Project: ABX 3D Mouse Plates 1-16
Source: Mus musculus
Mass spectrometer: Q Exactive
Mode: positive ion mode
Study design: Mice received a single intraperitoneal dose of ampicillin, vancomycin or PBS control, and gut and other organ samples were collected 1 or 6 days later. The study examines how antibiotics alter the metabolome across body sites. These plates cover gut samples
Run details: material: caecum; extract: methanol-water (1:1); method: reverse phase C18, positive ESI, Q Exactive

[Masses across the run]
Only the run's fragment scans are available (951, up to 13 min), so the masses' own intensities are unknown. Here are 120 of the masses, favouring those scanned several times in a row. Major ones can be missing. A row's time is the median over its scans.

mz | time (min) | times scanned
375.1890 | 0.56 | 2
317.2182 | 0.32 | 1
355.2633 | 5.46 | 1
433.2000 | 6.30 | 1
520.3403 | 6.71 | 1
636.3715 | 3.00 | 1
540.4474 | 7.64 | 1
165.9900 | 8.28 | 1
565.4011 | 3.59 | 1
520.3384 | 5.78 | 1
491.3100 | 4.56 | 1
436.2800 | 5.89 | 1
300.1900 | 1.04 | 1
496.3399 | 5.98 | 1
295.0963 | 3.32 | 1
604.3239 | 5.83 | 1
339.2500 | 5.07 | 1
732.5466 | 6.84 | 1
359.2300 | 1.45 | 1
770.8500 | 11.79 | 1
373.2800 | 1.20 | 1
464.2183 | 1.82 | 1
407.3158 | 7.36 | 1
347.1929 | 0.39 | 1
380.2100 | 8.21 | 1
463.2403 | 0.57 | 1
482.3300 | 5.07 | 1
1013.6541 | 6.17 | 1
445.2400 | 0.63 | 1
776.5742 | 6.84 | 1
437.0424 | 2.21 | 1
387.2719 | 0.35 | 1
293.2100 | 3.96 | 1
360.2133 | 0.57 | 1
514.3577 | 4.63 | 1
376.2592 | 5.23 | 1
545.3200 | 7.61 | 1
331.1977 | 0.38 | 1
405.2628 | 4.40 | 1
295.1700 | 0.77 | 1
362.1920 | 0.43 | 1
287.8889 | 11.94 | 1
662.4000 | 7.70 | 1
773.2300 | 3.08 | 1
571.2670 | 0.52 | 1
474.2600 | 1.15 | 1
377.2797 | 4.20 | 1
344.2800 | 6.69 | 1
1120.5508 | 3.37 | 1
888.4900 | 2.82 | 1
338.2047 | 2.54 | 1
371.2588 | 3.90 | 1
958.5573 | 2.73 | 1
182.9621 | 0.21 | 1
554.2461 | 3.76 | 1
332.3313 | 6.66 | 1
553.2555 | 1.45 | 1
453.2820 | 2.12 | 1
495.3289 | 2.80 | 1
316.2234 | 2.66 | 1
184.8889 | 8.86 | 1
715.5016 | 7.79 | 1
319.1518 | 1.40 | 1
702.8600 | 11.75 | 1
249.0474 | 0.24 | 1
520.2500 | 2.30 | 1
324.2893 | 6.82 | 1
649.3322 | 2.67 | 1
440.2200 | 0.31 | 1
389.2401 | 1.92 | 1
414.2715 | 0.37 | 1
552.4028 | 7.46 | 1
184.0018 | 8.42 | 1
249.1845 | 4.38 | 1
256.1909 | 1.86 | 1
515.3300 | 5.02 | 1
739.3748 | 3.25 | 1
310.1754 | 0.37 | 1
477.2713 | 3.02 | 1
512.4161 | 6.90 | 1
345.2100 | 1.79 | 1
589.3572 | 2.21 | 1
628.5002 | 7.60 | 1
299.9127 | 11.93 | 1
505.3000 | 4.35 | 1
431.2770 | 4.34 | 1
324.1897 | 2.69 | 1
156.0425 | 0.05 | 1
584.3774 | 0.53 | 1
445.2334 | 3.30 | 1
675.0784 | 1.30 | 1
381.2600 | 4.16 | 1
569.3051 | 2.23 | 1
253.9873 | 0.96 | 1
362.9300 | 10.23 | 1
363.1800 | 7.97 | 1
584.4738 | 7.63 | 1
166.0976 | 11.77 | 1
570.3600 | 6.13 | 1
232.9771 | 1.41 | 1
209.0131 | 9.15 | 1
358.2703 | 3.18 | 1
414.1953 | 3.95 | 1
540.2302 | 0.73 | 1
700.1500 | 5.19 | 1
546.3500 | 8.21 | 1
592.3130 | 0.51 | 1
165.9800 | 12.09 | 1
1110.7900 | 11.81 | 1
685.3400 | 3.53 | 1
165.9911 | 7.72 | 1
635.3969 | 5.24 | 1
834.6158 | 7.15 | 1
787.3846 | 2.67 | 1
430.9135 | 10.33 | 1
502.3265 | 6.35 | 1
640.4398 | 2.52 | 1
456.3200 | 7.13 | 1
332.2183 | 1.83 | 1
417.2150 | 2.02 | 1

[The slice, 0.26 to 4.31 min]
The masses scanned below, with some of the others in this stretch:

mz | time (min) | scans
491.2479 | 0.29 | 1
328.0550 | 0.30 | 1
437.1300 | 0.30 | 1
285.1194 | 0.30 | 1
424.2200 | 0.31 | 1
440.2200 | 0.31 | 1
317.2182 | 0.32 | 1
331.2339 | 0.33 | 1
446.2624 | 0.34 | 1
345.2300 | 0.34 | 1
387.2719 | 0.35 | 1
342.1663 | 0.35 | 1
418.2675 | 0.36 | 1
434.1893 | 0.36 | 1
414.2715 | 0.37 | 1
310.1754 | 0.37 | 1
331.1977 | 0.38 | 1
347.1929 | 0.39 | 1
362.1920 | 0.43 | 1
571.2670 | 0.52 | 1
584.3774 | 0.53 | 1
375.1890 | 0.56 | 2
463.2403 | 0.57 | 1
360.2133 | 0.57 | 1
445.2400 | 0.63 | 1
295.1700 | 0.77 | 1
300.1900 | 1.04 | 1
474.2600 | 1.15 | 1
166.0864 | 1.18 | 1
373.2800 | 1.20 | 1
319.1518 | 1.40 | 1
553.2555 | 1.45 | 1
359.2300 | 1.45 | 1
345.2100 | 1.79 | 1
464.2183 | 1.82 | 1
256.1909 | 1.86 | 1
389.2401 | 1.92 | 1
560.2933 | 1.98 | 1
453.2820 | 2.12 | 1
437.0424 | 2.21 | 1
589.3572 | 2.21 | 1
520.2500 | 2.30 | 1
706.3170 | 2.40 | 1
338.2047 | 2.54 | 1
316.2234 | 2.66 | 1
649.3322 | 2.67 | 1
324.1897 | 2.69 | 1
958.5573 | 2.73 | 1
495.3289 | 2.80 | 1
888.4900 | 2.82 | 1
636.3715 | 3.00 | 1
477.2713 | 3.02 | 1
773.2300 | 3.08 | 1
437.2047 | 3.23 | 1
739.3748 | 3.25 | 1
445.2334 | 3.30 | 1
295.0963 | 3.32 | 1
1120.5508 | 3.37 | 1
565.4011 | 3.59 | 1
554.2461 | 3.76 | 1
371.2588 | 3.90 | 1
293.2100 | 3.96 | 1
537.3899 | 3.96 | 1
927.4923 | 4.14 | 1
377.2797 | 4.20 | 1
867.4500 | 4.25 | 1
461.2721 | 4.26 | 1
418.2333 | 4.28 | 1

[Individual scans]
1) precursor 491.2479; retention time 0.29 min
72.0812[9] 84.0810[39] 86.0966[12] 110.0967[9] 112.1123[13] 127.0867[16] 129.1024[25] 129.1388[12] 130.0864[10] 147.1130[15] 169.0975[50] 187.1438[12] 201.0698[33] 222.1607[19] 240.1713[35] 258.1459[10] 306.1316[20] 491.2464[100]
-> Low-mass fragments fit 169.0975 C8H13N2O2+, 147.1130 C6H15N2O2+, 130.0864 C6H12NO2+, 129.1388 C7H17N2+, 129.1024 C6H13N2O+, 127.0867 C6H11N2O+, 112.1123 C7H14N+, 110.0967 C7H12N+, 86.0966 C5H12N+, 84.0810 C5H10N+, 72.0812 C4H10N+. Commonly read as 86.0966 (leucine or isoleucine immonium), 84.0810 (lysine or pipecolate immonium), though other structures fit.

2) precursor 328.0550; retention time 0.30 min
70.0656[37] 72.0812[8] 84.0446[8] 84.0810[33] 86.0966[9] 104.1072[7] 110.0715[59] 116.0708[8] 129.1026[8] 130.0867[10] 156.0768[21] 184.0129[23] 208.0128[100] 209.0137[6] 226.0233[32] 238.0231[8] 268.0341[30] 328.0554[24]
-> Mass differences fit C2H4O2 to 268.0341. Low-mass fragments fit 156.0768 C6H10N3O2+, 116.0708 C5H10NO2+, 110.0715 C5H8N3+, 104.1072 C5H14NO+, 86.0966 C5H12N+, 84.0810 C5H10N+, 84.0446 C4H6NO+, 72.0812 C4H10N+, 70.0656 C4H8N+. Commonly read as 110.0715 (histidine immonium), 84.0810 (lysine or pipecolate immonium), 70.0656 (proline immonium), though other structures fit.

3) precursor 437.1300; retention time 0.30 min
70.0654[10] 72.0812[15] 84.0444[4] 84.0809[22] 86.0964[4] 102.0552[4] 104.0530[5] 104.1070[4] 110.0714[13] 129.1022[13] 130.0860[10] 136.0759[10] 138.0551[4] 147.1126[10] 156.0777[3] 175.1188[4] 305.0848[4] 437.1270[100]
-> Low-mass fragments fit 147.1126 C6H15N2O2+, 138.0551 C7H8NO2+, 136.0759 C8H10NO+, 110.0714 C5H8N3+, 104.1070 C5H14NO+, 102.0552 C4H8NO2+, 86.0964 C5H12N+, 84.0809 C5H10N+, 84.0444 C4H6NO+, 72.0812 C4H10N+, 70.0654 C4H8N+. Commonly read as 136.0759 (tyrosine immonium), 110.0714 (histidine immonium), 104.1070 (choline), though other structures fit. Candidate ion formulas, none certain: C18H21N4O9+, score 0.37.

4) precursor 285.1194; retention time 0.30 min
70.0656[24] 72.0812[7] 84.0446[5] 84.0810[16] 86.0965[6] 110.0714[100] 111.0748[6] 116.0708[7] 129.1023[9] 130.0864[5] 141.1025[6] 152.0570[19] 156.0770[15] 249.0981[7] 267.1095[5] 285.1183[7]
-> Tentatively Histidylglutamic acid, NC(Cc1c[nH]cn1)C(=O)NC(CCC(=O)O)C(=O)O or a related isomer (C11H16N4O5, [M+H]+). Confidence 0.51. Class: Carboxylic acids and derivatives.
Chance of each structure for C11H16N4O5 [M+H]+:
  Histidylglutamic acid, NC(Cc1c[nH]cn1)C(=O)NC(CCC(=O)O)C(=O)O 12%
  other 88%
Assigned peaks:
  70.0656 C4H8N+
  72.0812 C4H10N+
  84.0446 C4H6NO+
  84.0810 C5H10N+
  86.0965 C5H12N+
  110.0714 C5H8N3+
  116.0708 C5H10NO2+
  129.1023 C6H13N2O+
  130.0864 C6H12NO2+
  141.1025 C7H13N2O+
  156.0770 C6H10N3O2+
  249.0981 C11H13N4O3+
  267.1095 C11H15N4O4+
  285.1183 C11H17N4O5+ precursor

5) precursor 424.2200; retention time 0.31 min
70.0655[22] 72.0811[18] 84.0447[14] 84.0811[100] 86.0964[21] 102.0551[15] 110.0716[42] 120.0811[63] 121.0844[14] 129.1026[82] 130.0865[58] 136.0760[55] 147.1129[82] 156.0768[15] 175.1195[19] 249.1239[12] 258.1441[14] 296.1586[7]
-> Low-mass fragments fit 156.0768 C6H10N3O2+, 147.1129 C6H15N2O2+, 136.0760 C8H10NO+, 130.0865 C6H12NO2+, 129.1026 C6H13N2O+, 120.0811 C8H10N+, 110.0716 C5H8N3+, 102.0551 C4H8NO2+, 86.0964 C5H12N+, 84.0811 C5H10N+, 84.0447 C4H6NO+, 72.0811 C4H10N+, 70.0655 C4H8N+. Commonly read as 136.0760 (tyrosine immonium), 120.0811 (phenylalanine immonium), 110.0716 (histidine immonium), though other structures fit.

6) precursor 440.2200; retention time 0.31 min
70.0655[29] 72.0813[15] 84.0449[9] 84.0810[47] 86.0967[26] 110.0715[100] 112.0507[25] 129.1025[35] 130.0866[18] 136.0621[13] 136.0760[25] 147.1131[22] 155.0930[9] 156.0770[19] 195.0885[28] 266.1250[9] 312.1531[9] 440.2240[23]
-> Low-mass fragments fit 156.0770 C6H10N3O2+, 155.0930 C6H11N4O+, 147.1131 C6H15N2O2+, 136.0760 C8H10NO+, 136.0621 C5H6N5+, 130.0866 C6H12NO2+, 129.1025 C6H13N2O+, 112.0507 C4H6N3O+, 110.0715 C5H8N3+, 86.0967 C5H12N+, 84.0810 C5H10N+, 84.0449 C4H6NO+, 72.0813 C4H10N+, 70.0655 C4H8N+. Commonly read as 136.0760 (tyrosine immonium), 110.0715 (histidine immonium), 84.0810 (lysine or pipecolate immonium), though other structures fit.

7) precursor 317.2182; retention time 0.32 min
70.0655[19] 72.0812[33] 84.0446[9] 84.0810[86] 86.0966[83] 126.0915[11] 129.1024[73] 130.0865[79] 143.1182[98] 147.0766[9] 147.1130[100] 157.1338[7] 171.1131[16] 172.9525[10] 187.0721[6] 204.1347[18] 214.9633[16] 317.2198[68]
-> C14H29N4O4+; most likely C14H28N4O4 as [M+H]+. No structure assigned. Confidence 1.00. Class: Polypeptides.
Chance of each structure for C14H28N4O4 [M+H]+:
  leucylglycyllysine, CC(C)CC(N)C(=O)NCC(=O)NC(CCCCN)C(=O)O 9%
  isoleucylglycyllysine, CCC(C)C(N)C(=O)NCC(=O)NC(CCCCN)C(=O)O 7%
  glycylisoleucyllysine, CCC(C)C(NC(=O)CN)C(=O)NC(CCCCN)C(=O)O 4%
  other 80%
Assigned peaks:
  70.0655 C4H8N+
  72.0812 C4H10N+
  84.0446 C4H6NO+
  84.0810 C5H10N+
  86.0966 C5H12N+
  126.0915 C7H12NO+
  129.1024 C6H13N2O+
  130.0865 C6H12NO2+
  143.1182 C7H15N2O+
  147.0766 C5H11N2O3+
  147.1130 C6H15N2O2+
  157.1338 C8H17N2O+
  171.1131 C8H15N2O2+
  187.0721 C7H11N2O4+
  204.1347 C8H18N3O3+
  317.2198 C14H29N4O4+ precursor

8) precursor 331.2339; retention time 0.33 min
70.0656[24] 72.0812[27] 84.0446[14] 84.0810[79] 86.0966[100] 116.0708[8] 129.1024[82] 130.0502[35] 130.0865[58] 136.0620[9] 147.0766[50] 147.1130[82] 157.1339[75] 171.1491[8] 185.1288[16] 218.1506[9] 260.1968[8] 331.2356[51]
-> Tentatively alanylisoleucyllysine, CCC(C)C(NC(=O)C(C)N)C(=O)NC(CCCCN)C(=O)O or a related isomer (C15H30N4O4, [M+H]+). Confidence 0.52. Class: Polypeptides.
Chance of each structure for C15H30N4O4 [M+H]+:
  alanylisoleucyllysine, CCC(C)C(NC(=O)C(C)N)C(=O)NC(CCCCN)C(=O)O 8%
  alanylleucyllysine, CC(C)CC(NC(=O)C(C)N)C(=O)NC(CCCCN)C(=O)O 6%
  other 86%
Assigned peaks:
  70.0656 C4H8N+
  72.0812 C4H10N+
  84.0446 C4H6NO+
  84.0810 C5H10N+
  86.0966 C5H12N+
  116.0708 C5H10NO2+
  129.1024 C6H13N2O+
  130.0502 C5H8NO3+
  130.0865 C6H12NO2+
  147.0766 C5H11N2O3+
  147.1130 C6H15N2O2+
  157.1339 C8H17N2O+
  171.1491 C9H19N2O+
  185.1288 C9H17N2O2+
  218.1506 C9H20N3O3+
  260.1968 C12H26N3O3+
  331.2356 C15H31N4O4+ precursor

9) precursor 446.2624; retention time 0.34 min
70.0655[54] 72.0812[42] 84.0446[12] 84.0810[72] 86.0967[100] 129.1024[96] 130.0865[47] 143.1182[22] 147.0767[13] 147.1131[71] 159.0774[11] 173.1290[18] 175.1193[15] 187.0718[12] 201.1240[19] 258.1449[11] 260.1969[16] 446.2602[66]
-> C19H36N5O7+; most likely C19H35N5O7 as [M+H]+. No structure assigned. Confidence 0.90.
Assigned peaks:
  70.0655 C4H8N+
  72.0812 C4H10N+
  84.0446 C4H6NO+
  84.0810 C5H10N+
  86.0967 C5H12N+
  129.1024 C6H13N2O+
  130.0865 C6H12NO2+
  143.1182 C7H15N2O+
  147.0767 C5H11N2O3+
  147.1131 C6H15N2O2+
  159.0774 C6H11N2O3+
  173.1290 C8H17N2O2+
  175.1193 C6H15N4O2+
  187.0718 C7H11N2O4+
  201.1240 C9H17N2O3+
  258.1449 C11H20N3O4+
  260.1969 C12H26N3O3+
  446.2602 C19H36N5O7+ precursor

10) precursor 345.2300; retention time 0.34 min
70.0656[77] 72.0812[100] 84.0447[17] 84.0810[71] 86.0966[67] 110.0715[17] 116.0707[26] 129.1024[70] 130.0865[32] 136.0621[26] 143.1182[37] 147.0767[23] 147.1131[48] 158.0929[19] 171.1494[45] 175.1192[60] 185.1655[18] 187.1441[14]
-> Low-mass fragments fit 171.1494 C9H19N2O+, 147.1131 C6H15N2O2+, 143.1182 C7H15N2O+, 136.0621 C5H6N5+, 130.0865 C6H12NO2+, 129.1024 C6H13N2O+, 116.0707 C5H10NO2+, 110.0715 C5H8N3+, 86.0966 C5H12N+, 84.0810 C5H10N+, 84.0447 C4H6NO+, 72.0812 C4H10N+, 70.0656 C4H8N+. Commonly read as 136.0621 (protonated adenine), 110.0715 (histidine immonium), 86.0966 (leucine or isoleucine immonium), though other structures fit.

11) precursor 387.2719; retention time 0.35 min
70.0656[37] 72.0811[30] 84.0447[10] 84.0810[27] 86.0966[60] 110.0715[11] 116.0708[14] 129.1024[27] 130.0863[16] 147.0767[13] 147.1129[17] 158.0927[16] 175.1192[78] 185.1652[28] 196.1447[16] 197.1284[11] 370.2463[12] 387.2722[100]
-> Tentatively isoleucylvalylarginine, CCC(C)C(N)C(=O)NC(C(=O)NC(CCCN=C(N)N)C(=O)O)C(C)C or a related isomer (C17H34N6O4, [M+H]+). Confidence 0.52. Class: Polypeptides.
Chance of each structure for C17H34N6O4 [M+H]+:
  isoleucylvalylarginine, CCC(C)C(N)C(=O)NC(C(=O)NC(CCCN=C(N)N)C(=O)O)C(C)C 19%
  leucylvalylarginine, CC(C)CC(N)C(=O)NC(C(=O)NC(CCCNC(=N)N)C(=O)O)C(C)C 8%
  valylleucylarginine, CC(C)CC(NC(=O)C(N)C(C)C)C(=O)NC(CCCN=C(N)N)C(=O)O 5%
  VIR, CCC(C)C(NC(=O)C(N)C(C)C)C(=O)NC(CCCN=C(N)N)C(=O)O 5%
  other 63%
Assigned peaks:
  70.0656 C4H8N+
  72.0811 C4H10N+
  84.0447 C4H6NO+
  84.0810 C5H10N+
  86.0966 C5H12N+
  110.0715 C5H8N3+
  116.0708 C5H10NO2+
  129.1024 C6H13N2O+
  130.0863 C6H12NO2+
  147.0767 C5H11N2O3+
  147.1129 C6H15N2O2+
  158.0927 C6H12N3O2+
  175.1192 C6H15N4O2+
  185.1652 C10H21N2O+
  196.1447 C10H18N3O+
  197.1284 C10H17N2O2+
  370.2463 C17H32N5O4+
  387.2722 C17H35N6O4+ precursor

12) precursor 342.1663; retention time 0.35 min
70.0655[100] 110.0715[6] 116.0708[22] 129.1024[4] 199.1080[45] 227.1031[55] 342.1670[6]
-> Likely Pro-Glu-Pro, O=C(O)CCC(NC(=O)C1CCCN1)C(=O)N1CCCC1C(=O)O or a close isomer (C15H23N3O6, [M+H]+). Confidence 0.73. Class: Polypeptides.
Assigned peaks:
  70.0655 C4H8N+
  110.0715 C5H8N3+
  116.0708 C5H10NO2+
  129.1024 C6H13N2O+
  199.1080 C9H15N2O3+
  227.1031 C10H15N2O4+
  342.1670 C15H24N3O6+ precursor

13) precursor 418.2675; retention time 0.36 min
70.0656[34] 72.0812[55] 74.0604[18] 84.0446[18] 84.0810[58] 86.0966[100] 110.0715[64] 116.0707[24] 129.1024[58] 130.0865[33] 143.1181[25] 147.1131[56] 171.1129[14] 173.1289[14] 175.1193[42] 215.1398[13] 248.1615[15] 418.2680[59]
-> Best ion formula, uncertain: C18H36N5O6+. Confidence 0.59.
Assigned peaks:
  70.0656 C4H8N+
  72.0812 C4H10N+
  74.0604 C3H8NO+
  84.0446 C4H6NO+
  84.0810 C5H10N+
  86.0966 C5H12N+
  110.0715 C5H8N3+
  116.0707 C5H10NO2+
  129.1024 C6H13N2O+
  130.0865 C6H12NO2+
  143.1181 C7H15N2O+
  147.1131 C6H15N2O2+
  171.1129 C8H15N2O2+
  173.1289 C8H17N2O2+
  175.1193 C6H15N4O2+
  215.1398 C10H19N2O3+
  248.1615 C10H22N3O4+
  418.2680 C18H36N5O6+ precursor

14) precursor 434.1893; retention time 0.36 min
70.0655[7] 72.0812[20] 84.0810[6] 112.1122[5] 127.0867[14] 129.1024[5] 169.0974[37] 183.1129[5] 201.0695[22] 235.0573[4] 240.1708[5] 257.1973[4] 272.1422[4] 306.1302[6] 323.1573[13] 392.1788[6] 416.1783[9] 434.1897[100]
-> C17H32N5O4S2+; most likely C17H31N5O4S2 as [M+H]+. No structure assigned. Confidence 0.87. Class: Carboxylic acids and derivatives.
Assigned peaks:
  70.0655 C4H8N+
  72.0812 C4H10N+
  84.0810 C5H10N+
  112.1122 C7H14N+
  127.0867 C6H11N2O+
  129.1024 C6H13N2O+
  169.0974 C8H13N2O2+
  183.1129 C9H15N2O2+
  240.1708 C12H22N3O2+
  257.1973 C12H25N4O2+
  272.1422 C12H22N3O2S+
  306.1302 C12H24N3O2S2+
  323.1573 C12H27N4O2S2+
  392.1788 C15H30N5O3S2+
  416.1783 C17H30N5O3S2+
  434.1897 C17H32N5O4S2+ precursor

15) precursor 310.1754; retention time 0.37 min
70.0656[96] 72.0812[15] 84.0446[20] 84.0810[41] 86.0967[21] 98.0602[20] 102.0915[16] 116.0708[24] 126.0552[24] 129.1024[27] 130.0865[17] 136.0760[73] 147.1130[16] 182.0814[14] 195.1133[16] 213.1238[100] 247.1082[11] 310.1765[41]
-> Likely Pro-Pro-Pro, O=C(O)C1CCCN1C(=O)C1CCCN1C(=O)C1CCCN1 or a close isomer (C15H23N3O4, [M+H]+). Confidence 0.71. Class: Polypeptides.
Assigned peaks:
  70.0656 C4H8N+
  72.0812 C4H10N+
  84.0446 C4H6NO+
  84.0810 C5H10N+
  86.0967 C5H12N+
  98.0602 C5H8NO+
  102.0915 C5H12NO+
  116.0708 C5H10NO2+
  126.0552 C6H8NO2+
  129.1024 C6H13N2O+
  130.0865 C6H12NO2+
  136.0760 C8H10NO+
  147.1130 C6H15N2O2+
  182.0814 C9H12NO3+
  195.1133 C10H15N2O2+
  213.1238 C10H17N2O3+
  247.1082 C13H15N2O3+
  310.1765 C15H24N3O4+ precursor

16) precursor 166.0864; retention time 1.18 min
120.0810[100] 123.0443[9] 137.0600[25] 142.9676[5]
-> Ion formula C9H12NO2+; adduct and structure open. Confidence 1.00.
Assigned peaks:
  120.0810 C8H10N+
  123.0443 C7H7O2+
  137.0600 C8H9O2+

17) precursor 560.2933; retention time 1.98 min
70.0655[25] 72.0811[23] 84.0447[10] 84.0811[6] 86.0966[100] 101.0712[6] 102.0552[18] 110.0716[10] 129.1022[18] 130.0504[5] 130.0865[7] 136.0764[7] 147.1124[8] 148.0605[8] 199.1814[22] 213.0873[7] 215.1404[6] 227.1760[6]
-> Ion formula C24H42N5O10+; adduct and structure open. Confidence 0.96. Class: Polypeptides.
Assigned peaks:
  70.0655 C4H8N+
  72.0811 C4H10N+
  84.0447 C4H6NO+
  84.0811 C5H10N+
  86.0966 C5H12N+
  101.0712 C4H9N2O+
  102.0552 C4H8NO2+
  110.0716 C5H8N3+
  129.1022 C6H13N2O+
  130.0504 C5H8NO3+
  130.0865 C6H12NO2+
  136.0764 C8H10NO+
  147.1124 C6H15N2O2+
  148.0605 C5H10NO4+
  199.1814 C11H23N2O+
  213.0873 C9H13N2O4+
  215.1404 C10H19N2O3+
  227.1760 C12H23N2O2+

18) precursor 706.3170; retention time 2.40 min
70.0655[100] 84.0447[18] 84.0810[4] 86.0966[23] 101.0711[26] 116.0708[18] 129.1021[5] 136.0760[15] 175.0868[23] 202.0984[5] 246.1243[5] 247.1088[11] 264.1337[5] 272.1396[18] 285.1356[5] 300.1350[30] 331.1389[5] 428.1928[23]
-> C35H44N7O9+; most likely C35H43N7O9 as [M+H]+. No structure assigned. Confidence 0.91. Class: Polypeptides.
Chance of each structure for C35H43N7O9 [M+H]+:
  NC(=O)CCC(NC(=O)C(Cc1c[nH]c2ccc(O)cc12)NC(=O)C1CCCN1)C(=O)NC(Cc1ccc(O)cc1)C(=O)N1CCCC1C(=O)O (in silico) 23%
  other 77%
Assigned peaks:
  70.0655 C4H8N+
  84.0447 C4H6NO+
  84.0810 C5H10N+
  86.0966 C5H12N+
  101.0711 C4H9N2O+
  116.0708 C5H10NO2+
  129.1021 C6H13N2O+
  136.0760 C8H10NO+
  175.0868 C10H11N2O+
  202.0984 C11H12N3O+
  246.1243 C13H16N3O2+
  247.1088 C13H15N2O3+
  264.1337 C13H18N3O3+
  272.1396 C15H18N3O2+
  285.1356 C15H17N4O2+
  300.1350 C16H18N3O3+
  331.1389 C15H23O8+

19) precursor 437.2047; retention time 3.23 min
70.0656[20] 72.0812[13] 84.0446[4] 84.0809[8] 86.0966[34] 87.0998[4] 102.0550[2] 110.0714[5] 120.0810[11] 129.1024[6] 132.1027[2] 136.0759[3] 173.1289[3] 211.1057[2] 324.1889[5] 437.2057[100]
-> C23H30N2NaO5+; most likely C23H30N2O5 as [M+Na]+. No structure assigned. Another ion of the same compound would help confirm this. Confidence 0.90.
Assigned peaks:
  70.0656 C4H8N+
  72.0812 C4H10N+
  84.0446 C4H6NO+
  84.0809 C5H10N+
  86.0966 C5H12N+
  102.0550 C4H8NO2+
  120.0810 C8H10N+
  129.1024 C6H13N2O+
  132.1027 C6H14NO2+
  136.0759 C8H10NO+
  173.1289 C8H17N2O2+
  211.1057 C8H16N2NaO3+
  437.2057 C23H30N2NaO5+ precursor

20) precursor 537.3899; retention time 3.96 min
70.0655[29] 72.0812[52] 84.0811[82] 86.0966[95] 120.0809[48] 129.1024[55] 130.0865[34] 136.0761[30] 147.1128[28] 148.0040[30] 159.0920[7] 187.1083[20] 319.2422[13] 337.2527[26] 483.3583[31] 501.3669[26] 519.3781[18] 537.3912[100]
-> C30H53N2O6+; most likely C30H52N2O6 as [M+H]+. No structure assigned. Confidence 0.90.
Assigned peaks:
  70.0655 C4H8N+
  72.0812 C4H10N+
  84.0811 C5H10N+
  86.0966 C5H12N+
  120.0809 C8H10N+
  129.1024 C6H13N2O+
  130.0865 C6H12NO2+
  136.0761 C8H10NO+
  147.1128 C6H15N2O2+
  159.0920 C10H11N2+
  187.1083 C8H15N2O3+
  483.3583 C30H47N2O3+
  519.3781 C30H51N2O5+
  537.3912 C30H53N2O6+ precursor

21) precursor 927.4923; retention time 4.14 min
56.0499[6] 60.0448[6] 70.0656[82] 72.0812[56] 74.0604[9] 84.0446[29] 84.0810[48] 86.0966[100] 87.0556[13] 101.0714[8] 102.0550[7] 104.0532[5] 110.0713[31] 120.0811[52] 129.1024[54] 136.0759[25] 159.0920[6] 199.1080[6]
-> Low-mass fragments fit 159.0920 C10H11N2+, 136.0759 C8H10NO+, 129.1024 C6H13N2O+, 120.0811 C8H10N+, 110.0713 C5H8N3+, 102.0550 C4H8NO2+, 101.0714 C4H9N2O+, 87.0556 C3H7N2O+, 86.0966 C5H12N+, 84.0810 C5H10N+, 84.0446 C4H6NO+, 74.0604 C3H8NO+, 72.0812 C4H10N+, 70.0656 C4H8N+, 60.0448 C2H6NO+, 56.0499 C3H6N+. Commonly read as 136.0759 (tyrosine immonium), 120.0811 (phenylalanine immonium), 110.0713 (histidine immonium), though other structures fit.

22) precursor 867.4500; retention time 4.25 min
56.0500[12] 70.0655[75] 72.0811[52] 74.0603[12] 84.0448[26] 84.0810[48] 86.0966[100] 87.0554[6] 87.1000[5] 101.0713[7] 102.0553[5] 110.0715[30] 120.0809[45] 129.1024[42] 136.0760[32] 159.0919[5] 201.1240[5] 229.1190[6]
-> Low-mass fragments fit 159.0919 C10H11N2+, 136.0760 C8H10NO+, 129.1024 C6H13N2O+, 120.0809 C8H10N+, 110.0715 C5H8N3+, 102.0553 C4H8NO2+, 101.0713 C4H9N2O+, 87.0554 C3H7N2O+, 86.0966 C5H12N+, 84.0810 C5H10N+, 84.0448 C4H6NO+, 74.0603 C3H8NO+, 72.0811 C4H10N+, 70.0655 C4H8N+, 56.0500 C3H6N+. Commonly read as 136.0760 (tyrosine immonium), 120.0809 (phenylalanine immonium), 110.0715 (histidine immonium), though other structures fit.

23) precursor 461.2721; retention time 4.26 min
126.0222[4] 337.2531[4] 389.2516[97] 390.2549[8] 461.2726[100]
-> C21H42NaO9+; most likely C21H42O9 as [M+Na]+. No structure assigned. This scan alone may not settle the call. Confidence 0.73.
Chance of each structure for C21H42O9 [M+Na]+:
  CC(O)COC(C)COC(C)COC(C)COC(C)COC(C)COCCC(=O)O 17%
  CC(O)COC(C)COC(C)COC(C)COC(C)COC(C)COC(C)C(=O)O (in silico) 8%
  other 75%
Assigned peaks:
  389.2516 C18H38NaO7+
  461.2726 C21H42NaO9+ precursor

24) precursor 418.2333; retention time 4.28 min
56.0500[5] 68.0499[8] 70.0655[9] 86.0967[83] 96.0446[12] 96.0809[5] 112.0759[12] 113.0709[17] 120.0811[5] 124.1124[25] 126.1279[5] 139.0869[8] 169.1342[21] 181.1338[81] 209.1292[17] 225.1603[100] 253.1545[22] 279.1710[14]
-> Candidate ion formulas, none certain: C22H32N3O5+, score 0.61. Top candidate: [M+H]+ of C22H31N3O5. Under C22H32N3O5+: fragments: 279.1710 C15H23N2O3+, 253.1545 C13H21N2O3+, 225.1603 C12H21N2O2+, 209.1292 C11H17N2O2+, 181.1338 C10H17N2O+, 169.1342 C9H17N2O+, 139.0869 C7H11N2O+, 126.1279 C8H16N+, 124.1124 C8H14N+, 120.0811 C8H10N+, 113.0709 C5H9N2O+, 112.0759 C6H10NO+, 96.0809 C6H10N+, 96.0446 C5H6NO+, 86.0967 C5H12N+, 70.0655 C4H8N+, 68.0499 C4H6N+, 56.0500 C3H6N+.

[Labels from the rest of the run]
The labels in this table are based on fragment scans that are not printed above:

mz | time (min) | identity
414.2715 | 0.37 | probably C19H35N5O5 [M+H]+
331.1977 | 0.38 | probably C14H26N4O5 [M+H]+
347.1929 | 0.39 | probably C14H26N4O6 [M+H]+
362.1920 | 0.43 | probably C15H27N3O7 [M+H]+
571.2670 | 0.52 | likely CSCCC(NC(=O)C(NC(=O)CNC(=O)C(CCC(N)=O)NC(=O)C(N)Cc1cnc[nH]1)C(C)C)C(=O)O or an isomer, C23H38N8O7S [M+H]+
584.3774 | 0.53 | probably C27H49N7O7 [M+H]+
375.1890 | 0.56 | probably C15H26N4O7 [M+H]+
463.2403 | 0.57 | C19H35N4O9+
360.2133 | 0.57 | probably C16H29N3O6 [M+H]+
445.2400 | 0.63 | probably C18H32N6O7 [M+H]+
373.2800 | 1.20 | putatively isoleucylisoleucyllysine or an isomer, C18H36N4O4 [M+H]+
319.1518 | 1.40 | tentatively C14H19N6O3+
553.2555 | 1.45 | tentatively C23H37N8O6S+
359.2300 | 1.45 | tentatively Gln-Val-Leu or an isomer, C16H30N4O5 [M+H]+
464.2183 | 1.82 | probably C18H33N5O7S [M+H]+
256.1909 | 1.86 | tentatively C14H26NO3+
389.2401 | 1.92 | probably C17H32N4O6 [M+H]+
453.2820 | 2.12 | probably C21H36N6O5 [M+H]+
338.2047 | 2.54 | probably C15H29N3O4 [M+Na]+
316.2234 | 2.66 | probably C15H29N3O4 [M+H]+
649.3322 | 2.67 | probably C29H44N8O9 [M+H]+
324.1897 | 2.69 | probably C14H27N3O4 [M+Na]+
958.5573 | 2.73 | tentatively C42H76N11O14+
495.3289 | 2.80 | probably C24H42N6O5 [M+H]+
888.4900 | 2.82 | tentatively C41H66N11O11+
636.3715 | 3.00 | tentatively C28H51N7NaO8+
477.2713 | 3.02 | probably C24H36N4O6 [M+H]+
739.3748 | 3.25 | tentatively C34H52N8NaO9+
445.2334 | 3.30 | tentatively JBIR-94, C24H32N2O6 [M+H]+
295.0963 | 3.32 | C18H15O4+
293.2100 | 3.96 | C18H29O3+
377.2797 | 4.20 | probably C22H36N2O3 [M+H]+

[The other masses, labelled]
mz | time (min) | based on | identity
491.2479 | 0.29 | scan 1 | no label
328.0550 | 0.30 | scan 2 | no label
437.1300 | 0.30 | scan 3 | no label
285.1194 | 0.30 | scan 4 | tentatively Histidylglutamic acid or an isomer, C11H16N4O5 [M+H]+
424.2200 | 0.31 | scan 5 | no label
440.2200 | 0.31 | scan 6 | no label
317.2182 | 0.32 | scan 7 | probably C14H28N4O4 [M+H]+
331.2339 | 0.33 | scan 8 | tentatively alanylisoleucyllysine or an isomer, C15H30N4O4 [M+H]+
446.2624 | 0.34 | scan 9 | probably C19H35N5O7 [M+H]+
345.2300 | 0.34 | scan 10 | no label
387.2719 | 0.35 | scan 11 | tentatively isoleucylvalylarginine or an isomer, C17H34N6O4 [M+H]+
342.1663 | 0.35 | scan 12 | likely Pro-Glu-Pro or an isomer, C15H23N3O6 [M+H]+
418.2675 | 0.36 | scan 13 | tentatively C18H36N5O6+
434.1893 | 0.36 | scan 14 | probably C17H31N5O4S2 [M+H]+
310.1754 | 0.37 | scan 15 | likely Pro-Pro-Pro or an isomer, C15H23N3O4 [M+H]+
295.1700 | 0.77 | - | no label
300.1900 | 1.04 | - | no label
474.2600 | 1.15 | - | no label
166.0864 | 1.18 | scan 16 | C9H12NO2+
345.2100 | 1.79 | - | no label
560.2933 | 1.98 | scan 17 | C24H42N5O10+
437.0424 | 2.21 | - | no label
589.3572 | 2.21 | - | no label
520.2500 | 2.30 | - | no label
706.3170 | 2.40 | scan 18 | probably C35H43N7O9 [M+H]+
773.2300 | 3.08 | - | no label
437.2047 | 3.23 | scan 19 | probably C23H30N2O5 [M+Na]+
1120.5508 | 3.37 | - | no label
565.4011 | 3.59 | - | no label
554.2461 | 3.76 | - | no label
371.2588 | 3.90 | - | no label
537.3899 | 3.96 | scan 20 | probably C30H52N2O6 [M+H]+
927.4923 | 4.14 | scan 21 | no label
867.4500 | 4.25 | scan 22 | no label
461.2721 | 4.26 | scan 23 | probably C21H42O9 [M+Na]+
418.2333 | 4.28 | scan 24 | no label